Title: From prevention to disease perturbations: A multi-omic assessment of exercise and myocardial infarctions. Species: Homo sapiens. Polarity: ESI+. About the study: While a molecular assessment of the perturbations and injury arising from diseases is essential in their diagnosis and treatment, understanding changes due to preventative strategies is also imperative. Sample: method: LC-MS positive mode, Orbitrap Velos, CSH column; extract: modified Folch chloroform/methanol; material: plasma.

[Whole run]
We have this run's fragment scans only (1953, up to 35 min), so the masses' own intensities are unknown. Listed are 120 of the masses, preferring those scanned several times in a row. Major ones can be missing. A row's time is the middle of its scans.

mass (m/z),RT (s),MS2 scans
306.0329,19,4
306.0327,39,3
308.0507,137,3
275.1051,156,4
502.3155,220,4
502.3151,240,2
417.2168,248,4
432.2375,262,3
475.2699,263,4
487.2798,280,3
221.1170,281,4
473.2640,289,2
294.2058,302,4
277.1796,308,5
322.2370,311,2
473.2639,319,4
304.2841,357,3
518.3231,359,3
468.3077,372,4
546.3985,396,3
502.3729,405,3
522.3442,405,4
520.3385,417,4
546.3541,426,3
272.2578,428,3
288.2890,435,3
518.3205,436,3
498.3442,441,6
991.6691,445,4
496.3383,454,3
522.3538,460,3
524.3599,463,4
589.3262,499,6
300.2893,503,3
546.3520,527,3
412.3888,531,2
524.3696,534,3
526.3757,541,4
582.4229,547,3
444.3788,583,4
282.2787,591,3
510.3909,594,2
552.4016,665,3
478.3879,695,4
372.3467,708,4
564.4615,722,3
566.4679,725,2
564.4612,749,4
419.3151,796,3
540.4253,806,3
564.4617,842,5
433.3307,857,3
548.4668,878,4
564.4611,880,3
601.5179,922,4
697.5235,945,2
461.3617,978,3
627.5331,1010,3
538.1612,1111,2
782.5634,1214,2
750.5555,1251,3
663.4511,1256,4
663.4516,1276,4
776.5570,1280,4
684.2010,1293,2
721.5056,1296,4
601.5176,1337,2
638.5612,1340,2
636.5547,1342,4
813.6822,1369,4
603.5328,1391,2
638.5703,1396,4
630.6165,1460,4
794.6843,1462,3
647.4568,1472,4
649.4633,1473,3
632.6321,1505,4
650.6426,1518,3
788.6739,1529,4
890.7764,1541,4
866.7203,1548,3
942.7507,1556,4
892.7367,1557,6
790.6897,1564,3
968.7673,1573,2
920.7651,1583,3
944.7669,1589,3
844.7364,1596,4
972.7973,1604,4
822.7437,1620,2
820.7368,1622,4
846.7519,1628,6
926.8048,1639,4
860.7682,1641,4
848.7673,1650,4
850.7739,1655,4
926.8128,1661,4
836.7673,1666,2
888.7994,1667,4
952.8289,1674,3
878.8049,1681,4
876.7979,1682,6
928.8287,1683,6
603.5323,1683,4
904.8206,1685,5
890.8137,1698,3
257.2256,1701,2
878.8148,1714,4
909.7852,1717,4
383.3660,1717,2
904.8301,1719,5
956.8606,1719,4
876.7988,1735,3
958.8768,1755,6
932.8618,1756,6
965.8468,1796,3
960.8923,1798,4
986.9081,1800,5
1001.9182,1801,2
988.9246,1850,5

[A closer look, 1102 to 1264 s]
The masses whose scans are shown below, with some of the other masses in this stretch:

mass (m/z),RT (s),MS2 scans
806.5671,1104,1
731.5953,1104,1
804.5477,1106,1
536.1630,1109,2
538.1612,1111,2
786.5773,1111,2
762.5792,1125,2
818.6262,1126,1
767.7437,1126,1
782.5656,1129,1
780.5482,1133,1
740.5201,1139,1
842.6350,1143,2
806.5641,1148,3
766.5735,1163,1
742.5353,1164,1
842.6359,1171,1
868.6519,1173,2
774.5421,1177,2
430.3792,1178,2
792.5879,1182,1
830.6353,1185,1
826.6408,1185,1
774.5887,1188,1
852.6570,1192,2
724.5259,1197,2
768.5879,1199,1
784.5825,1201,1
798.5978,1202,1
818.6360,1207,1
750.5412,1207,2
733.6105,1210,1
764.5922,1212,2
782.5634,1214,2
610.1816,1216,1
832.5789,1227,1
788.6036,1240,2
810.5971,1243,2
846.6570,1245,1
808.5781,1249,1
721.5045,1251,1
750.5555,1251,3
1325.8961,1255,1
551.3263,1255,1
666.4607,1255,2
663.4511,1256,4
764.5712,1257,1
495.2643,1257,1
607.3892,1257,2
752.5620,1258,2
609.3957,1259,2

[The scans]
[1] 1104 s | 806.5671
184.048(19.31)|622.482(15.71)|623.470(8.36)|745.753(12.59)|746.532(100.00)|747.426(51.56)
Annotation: Tentative composition C46H81NO8P+. A better scan would help confirm this.

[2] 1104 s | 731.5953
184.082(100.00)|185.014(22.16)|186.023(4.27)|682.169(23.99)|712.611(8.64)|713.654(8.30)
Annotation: Tentative composition C41H82N2O6P+. The selected precursor is its M+2 isotope peak.

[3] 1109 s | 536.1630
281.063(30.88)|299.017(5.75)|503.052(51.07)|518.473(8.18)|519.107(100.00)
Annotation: Reads as siloxane background ion. A better scan would help confirm this. (p = 0.93)

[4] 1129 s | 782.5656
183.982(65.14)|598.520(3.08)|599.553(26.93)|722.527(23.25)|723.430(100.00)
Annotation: Tentative composition C44H81NO8P+. Some main peaks are unassigned, so the spectrum may be mixed.

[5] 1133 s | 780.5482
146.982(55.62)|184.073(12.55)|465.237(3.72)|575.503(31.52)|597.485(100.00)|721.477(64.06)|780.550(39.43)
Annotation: Ion C42H80NNaO8P+, likely [M+Na]+ of C42H80NO8P; structure open. (p = 0.83).
Annotated peaks: 146.982 C2H5NaO4P+; 721.477 C39H71NaO8P+ (C3H9N lost); 780.550 C42H80NNaO8P+ precursor

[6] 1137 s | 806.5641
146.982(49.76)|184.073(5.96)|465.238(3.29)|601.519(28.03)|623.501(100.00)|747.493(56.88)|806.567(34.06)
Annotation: Probably PC 36:3, C44H82NO8P, as [M+Na]+. (p = 0.84).
Annotated peaks: 146.982 C2H5NaO4P+; 747.493 C41H73NaO8P+ (C3H9N lost); 806.567 C44H82NNaO8P+ precursor

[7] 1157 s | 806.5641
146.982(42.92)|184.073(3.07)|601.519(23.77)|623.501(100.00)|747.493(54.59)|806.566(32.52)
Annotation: Probably PC 36:3, C44H82NO8P, as [M+Na]+. (p = 0.83).
Annotated peaks: 146.982 C2H5NaO4P+; 747.493 C41H73NaO8P+ (C3H9N lost); 806.566 C44H82NNaO8P+ precursor

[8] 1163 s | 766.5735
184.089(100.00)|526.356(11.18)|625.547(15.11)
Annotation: Tentative composition C44H81NO7P+. (p = 0.77) Class: Glycerophospholipids. A better scan would help confirm this.

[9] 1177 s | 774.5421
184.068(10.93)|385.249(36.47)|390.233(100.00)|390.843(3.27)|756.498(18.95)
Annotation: Tentative composition C45H77NO7P+. A better scan would help confirm this. (p = 0.78).
Annotated peaks: 385.249 C21H38O4P+

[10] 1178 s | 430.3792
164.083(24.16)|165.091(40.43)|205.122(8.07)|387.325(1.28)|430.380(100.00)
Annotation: Formula candidates: C25H53NO2P+ 0.16.

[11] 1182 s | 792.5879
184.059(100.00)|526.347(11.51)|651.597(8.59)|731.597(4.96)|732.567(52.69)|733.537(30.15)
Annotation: Tentative composition C46H83NO7P+.

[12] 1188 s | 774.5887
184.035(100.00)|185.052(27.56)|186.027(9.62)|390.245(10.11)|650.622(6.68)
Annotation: Tentative composition C46H80NO8+. A better scan would help confirm this.

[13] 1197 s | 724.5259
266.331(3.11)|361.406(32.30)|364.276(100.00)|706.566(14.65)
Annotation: Probably PE 36:3, C41H76NO8P, as [M+H-H2O]+. (p = 0.72)

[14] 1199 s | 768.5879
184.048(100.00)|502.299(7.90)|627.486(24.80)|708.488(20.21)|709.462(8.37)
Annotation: Tentative composition C44H83NO7P+. (p = 0.83) Class: Glycerophospholipids. A better scan would help confirm this.

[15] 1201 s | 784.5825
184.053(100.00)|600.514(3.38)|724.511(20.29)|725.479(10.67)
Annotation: A weak lead: PC 36:3, C44H82NO8P, [M+H]+. A better scan would help confirm this. (p = 0.64)

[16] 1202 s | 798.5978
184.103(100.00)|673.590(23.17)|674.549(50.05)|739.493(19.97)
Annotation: Tentative composition C45H85NO8P+. A better scan would help confirm this. Some main peaks are unassigned, so the spectrum may be mixed.

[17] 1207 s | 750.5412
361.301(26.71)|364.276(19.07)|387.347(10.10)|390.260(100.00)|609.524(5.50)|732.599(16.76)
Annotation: The ion is C43H77NO7P+. A better scan would help confirm this.

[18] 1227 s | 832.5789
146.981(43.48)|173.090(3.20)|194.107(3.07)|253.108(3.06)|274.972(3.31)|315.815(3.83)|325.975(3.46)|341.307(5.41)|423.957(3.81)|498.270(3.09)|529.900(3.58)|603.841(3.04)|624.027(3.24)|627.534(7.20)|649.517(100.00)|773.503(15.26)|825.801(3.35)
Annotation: The ion is C46H84NNaO8P+. (p = 0.91). Class: Glycerophospholipids.
Annotated peaks: 146.981 C2H5NaO4P+

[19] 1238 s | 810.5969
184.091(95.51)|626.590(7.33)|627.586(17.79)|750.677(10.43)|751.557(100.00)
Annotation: Tentative composition C46H85NO8P+.

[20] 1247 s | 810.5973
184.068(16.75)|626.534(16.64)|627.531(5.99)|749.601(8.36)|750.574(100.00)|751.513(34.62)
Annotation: Tentative composition C46H85NO8P+. A better scan would help confirm this.

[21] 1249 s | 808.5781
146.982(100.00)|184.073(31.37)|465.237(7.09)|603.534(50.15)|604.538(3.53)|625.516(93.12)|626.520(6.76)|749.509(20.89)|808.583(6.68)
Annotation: The ion is C44H84NNaO8P+. (p = 0.95). Class: Glycerophospholipids.
Annotated peaks: 146.982 C2H5NaO4P+; 465.237 C23H39NaO6P+; 749.509 C41H75NaO8P+ (C3H9N lost); 808.583 C44H84NNaO8P+ precursor

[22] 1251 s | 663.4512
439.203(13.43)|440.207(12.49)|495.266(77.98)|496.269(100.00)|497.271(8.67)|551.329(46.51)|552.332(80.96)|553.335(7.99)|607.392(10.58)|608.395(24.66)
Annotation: Likely Tris(2,4-di-tert-butylphenyl)phosphate, CC(C)(C)c1ccc(OP(=O)(Oc2ccc(C(C)(C)C)cc2C(C)(C)C)Oc2ccc(C(C)(C)C)cc2C(C)(C)C)c(C(C)(C)C)c1 (C42H63O4P, [M+H]+).

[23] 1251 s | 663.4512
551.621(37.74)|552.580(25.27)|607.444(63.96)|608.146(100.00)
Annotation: The ion is C42H64O4P+. A better scan would help confirm this. Some main peaks are unassigned, so the spectrum may be mixed.

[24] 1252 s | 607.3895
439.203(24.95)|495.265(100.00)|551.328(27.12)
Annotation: Ion C38H56O4P+, likely [M+H]+ of C38H55O4P; structure open. (p = 0.88).
Ranked candidates for C38H55O4P [M+H]+: CC(C)(C)c1ccc(OP(=O)(Oc2ccc(C(C)(C)C)cc2C(C)(C)C)Oc2ccc(C(C)(C)C)cc2C(C)(C)C)cc1 (in silico) (0.16); (2-tert-butylphenyl) bis(2,4-ditert-butylphenyl) phosphate, CC(C)(C)c1ccc(OP(=O)(Oc2ccccc2C(C)(C)C)Oc2ccc(C(C)(C)C)cc2C(C)(C)C)c(C(C)(C)C)c1 (0.04); other (0.80)
Annotated peaks: 439.203 C26H32O4P+; 495.265 C30H40O4P+; 551.328 C34H48O4P+ (C4H8 lost)

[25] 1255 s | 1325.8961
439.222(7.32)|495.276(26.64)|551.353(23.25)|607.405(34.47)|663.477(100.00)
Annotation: Tentative composition C84H127O8P2+. Another ion of the same compound would help confirm this. Some main peaks are unassigned, so the spectrum may be mixed.

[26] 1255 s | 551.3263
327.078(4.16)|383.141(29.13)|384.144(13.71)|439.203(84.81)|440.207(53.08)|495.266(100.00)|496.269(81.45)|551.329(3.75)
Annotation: Ion C34H48O4P+, likely [M+H]+ of C34H47O4P; structure open. A better scan would help confirm this. (p = 0.70).
Ranked candidates for C34H47O4P [M+H]+: bis(2,4-ditert-butylphenyl) phenyl phosphate, CC(C)(C)c1ccc(OP(=O)(Oc2ccccc2)Oc2ccc(C(C)(C)C)cc2C(C)(C)C)c(C(C)(C)C)c1 (0.17); other (0.83)
Annotated peaks: 327.078 C18H16O4P+; 383.141 C22H24O4P+; 439.203 C26H32O4P+; 495.266 C30H40O4P+ (C4H8 lost); 551.329 C34H48O4P+ precursor

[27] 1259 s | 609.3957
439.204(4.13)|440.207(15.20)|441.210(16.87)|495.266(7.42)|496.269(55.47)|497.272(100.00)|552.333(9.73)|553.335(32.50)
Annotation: Tentative composition C38H56O4P+. The selected precursor is its M+2 isotope peak.

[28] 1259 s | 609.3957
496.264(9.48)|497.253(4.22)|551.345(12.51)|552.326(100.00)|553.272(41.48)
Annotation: Tentative composition C38H56O4P+. The selected precursor is its M+2 isotope peak.

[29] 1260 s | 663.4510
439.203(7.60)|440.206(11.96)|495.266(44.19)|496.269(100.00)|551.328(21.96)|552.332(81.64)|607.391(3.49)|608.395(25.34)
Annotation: Likely Tris(2,4-di-tert-butylphenyl)phosphate, CC(C)(C)c1ccc(OP(=O)(Oc2ccc(C(C)(C)C)cc2C(C)(C)C)Oc2ccc(C(C)(C)C)cc2C(C)(C)C)c(C(C)(C)C)c1 (C42H63O4P, [M+H]+).

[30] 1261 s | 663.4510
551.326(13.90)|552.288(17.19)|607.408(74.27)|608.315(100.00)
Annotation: The ion is C42H64O4P+. A better scan would help confirm this. Some main peaks are unassigned, so the spectrum may be mixed.

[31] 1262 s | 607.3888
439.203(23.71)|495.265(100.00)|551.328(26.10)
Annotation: Ion C38H56O4P+, likely [M+H]+ of C38H55O4P; structure open. (p = 0.88).
Ranked candidates for C38H55O4P [M+H]+: CC(C)(C)c1ccc(OP(=O)(Oc2ccc(C(C)(C)C)cc2C(C)(C)C)Oc2ccc(C(C)(C)C)cc2C(C)(C)C)cc1 (in silico) (0.16); (2-tert-butylphenyl) bis(2,4-ditert-butylphenyl) phosphate, CC(C)(C)c1ccc(OP(=O)(Oc2ccccc2C(C)(C)C)Oc2ccc(C(C)(C)C)cc2C(C)(C)C)c(C(C)(C)C)c1 (0.04); other (0.80)
Annotated peaks: 439.203 C26H32O4P+; 495.265 C30H40O4P+; 551.328 C34H48O4P+ (C4H8 lost)

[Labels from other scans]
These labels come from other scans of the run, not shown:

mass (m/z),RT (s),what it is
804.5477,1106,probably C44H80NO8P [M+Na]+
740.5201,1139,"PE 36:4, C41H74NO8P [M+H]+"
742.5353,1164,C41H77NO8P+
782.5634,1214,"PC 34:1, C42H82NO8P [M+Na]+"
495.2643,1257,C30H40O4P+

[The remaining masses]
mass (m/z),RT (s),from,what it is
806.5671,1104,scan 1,tentatively C46H81NO8P+
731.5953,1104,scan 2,perhaps an isotope peak of C41H82N2O6P+
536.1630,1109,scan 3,probably a siloxane background ion
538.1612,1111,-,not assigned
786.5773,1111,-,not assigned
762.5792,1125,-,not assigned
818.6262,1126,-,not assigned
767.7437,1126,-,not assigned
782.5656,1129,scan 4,tentatively C44H81NO8P+ (the spectrum may be mixed)
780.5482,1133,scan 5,probably C42H80NO8P [M+Na]+
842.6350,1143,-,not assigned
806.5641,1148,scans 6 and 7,"likely PC 36:3, C44H82NO8P [M+Na]+"
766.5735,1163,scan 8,tentatively C44H81NO7P+
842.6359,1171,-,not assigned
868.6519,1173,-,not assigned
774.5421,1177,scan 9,tentatively C45H77NO7P+
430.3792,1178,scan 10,not assigned
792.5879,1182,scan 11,tentatively C46H83NO7P+
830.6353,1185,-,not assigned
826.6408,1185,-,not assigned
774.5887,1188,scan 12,tentatively C46H80NO8+
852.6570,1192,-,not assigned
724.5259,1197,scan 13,"likely PE 36:3, C41H76NO8P [M+H-H2O]+"
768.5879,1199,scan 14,tentatively C44H83NO7P+
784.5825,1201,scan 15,"tentatively PC 36:3, C44H82NO8P [M+H]+"
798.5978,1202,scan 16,tentatively C45H85NO8P+ (the spectrum may be mixed)
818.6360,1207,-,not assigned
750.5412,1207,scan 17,probably C43H77NO7P+
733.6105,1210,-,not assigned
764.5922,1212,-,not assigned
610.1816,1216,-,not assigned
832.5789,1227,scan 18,C46H84NNaO8P+
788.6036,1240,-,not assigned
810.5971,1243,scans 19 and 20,tentatively C46H85NO8P+
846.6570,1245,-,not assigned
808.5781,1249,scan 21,C44H84NNaO8P+
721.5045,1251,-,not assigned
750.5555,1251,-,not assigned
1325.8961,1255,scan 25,tentatively C84H127O8P2+ (the spectrum may be mixed)
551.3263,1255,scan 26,probably C34H47O4P [M+H]+
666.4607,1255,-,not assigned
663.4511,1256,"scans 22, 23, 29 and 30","likely Tris(2,4-di-tert-butylphenyl)phosphate, C42H63O4P [M+H]+, usually a lab contaminant"
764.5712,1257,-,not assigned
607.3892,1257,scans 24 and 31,probably C38H55O4P [M+H]+
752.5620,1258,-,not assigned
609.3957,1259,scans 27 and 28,perhaps an isotope peak of C38H56O4P+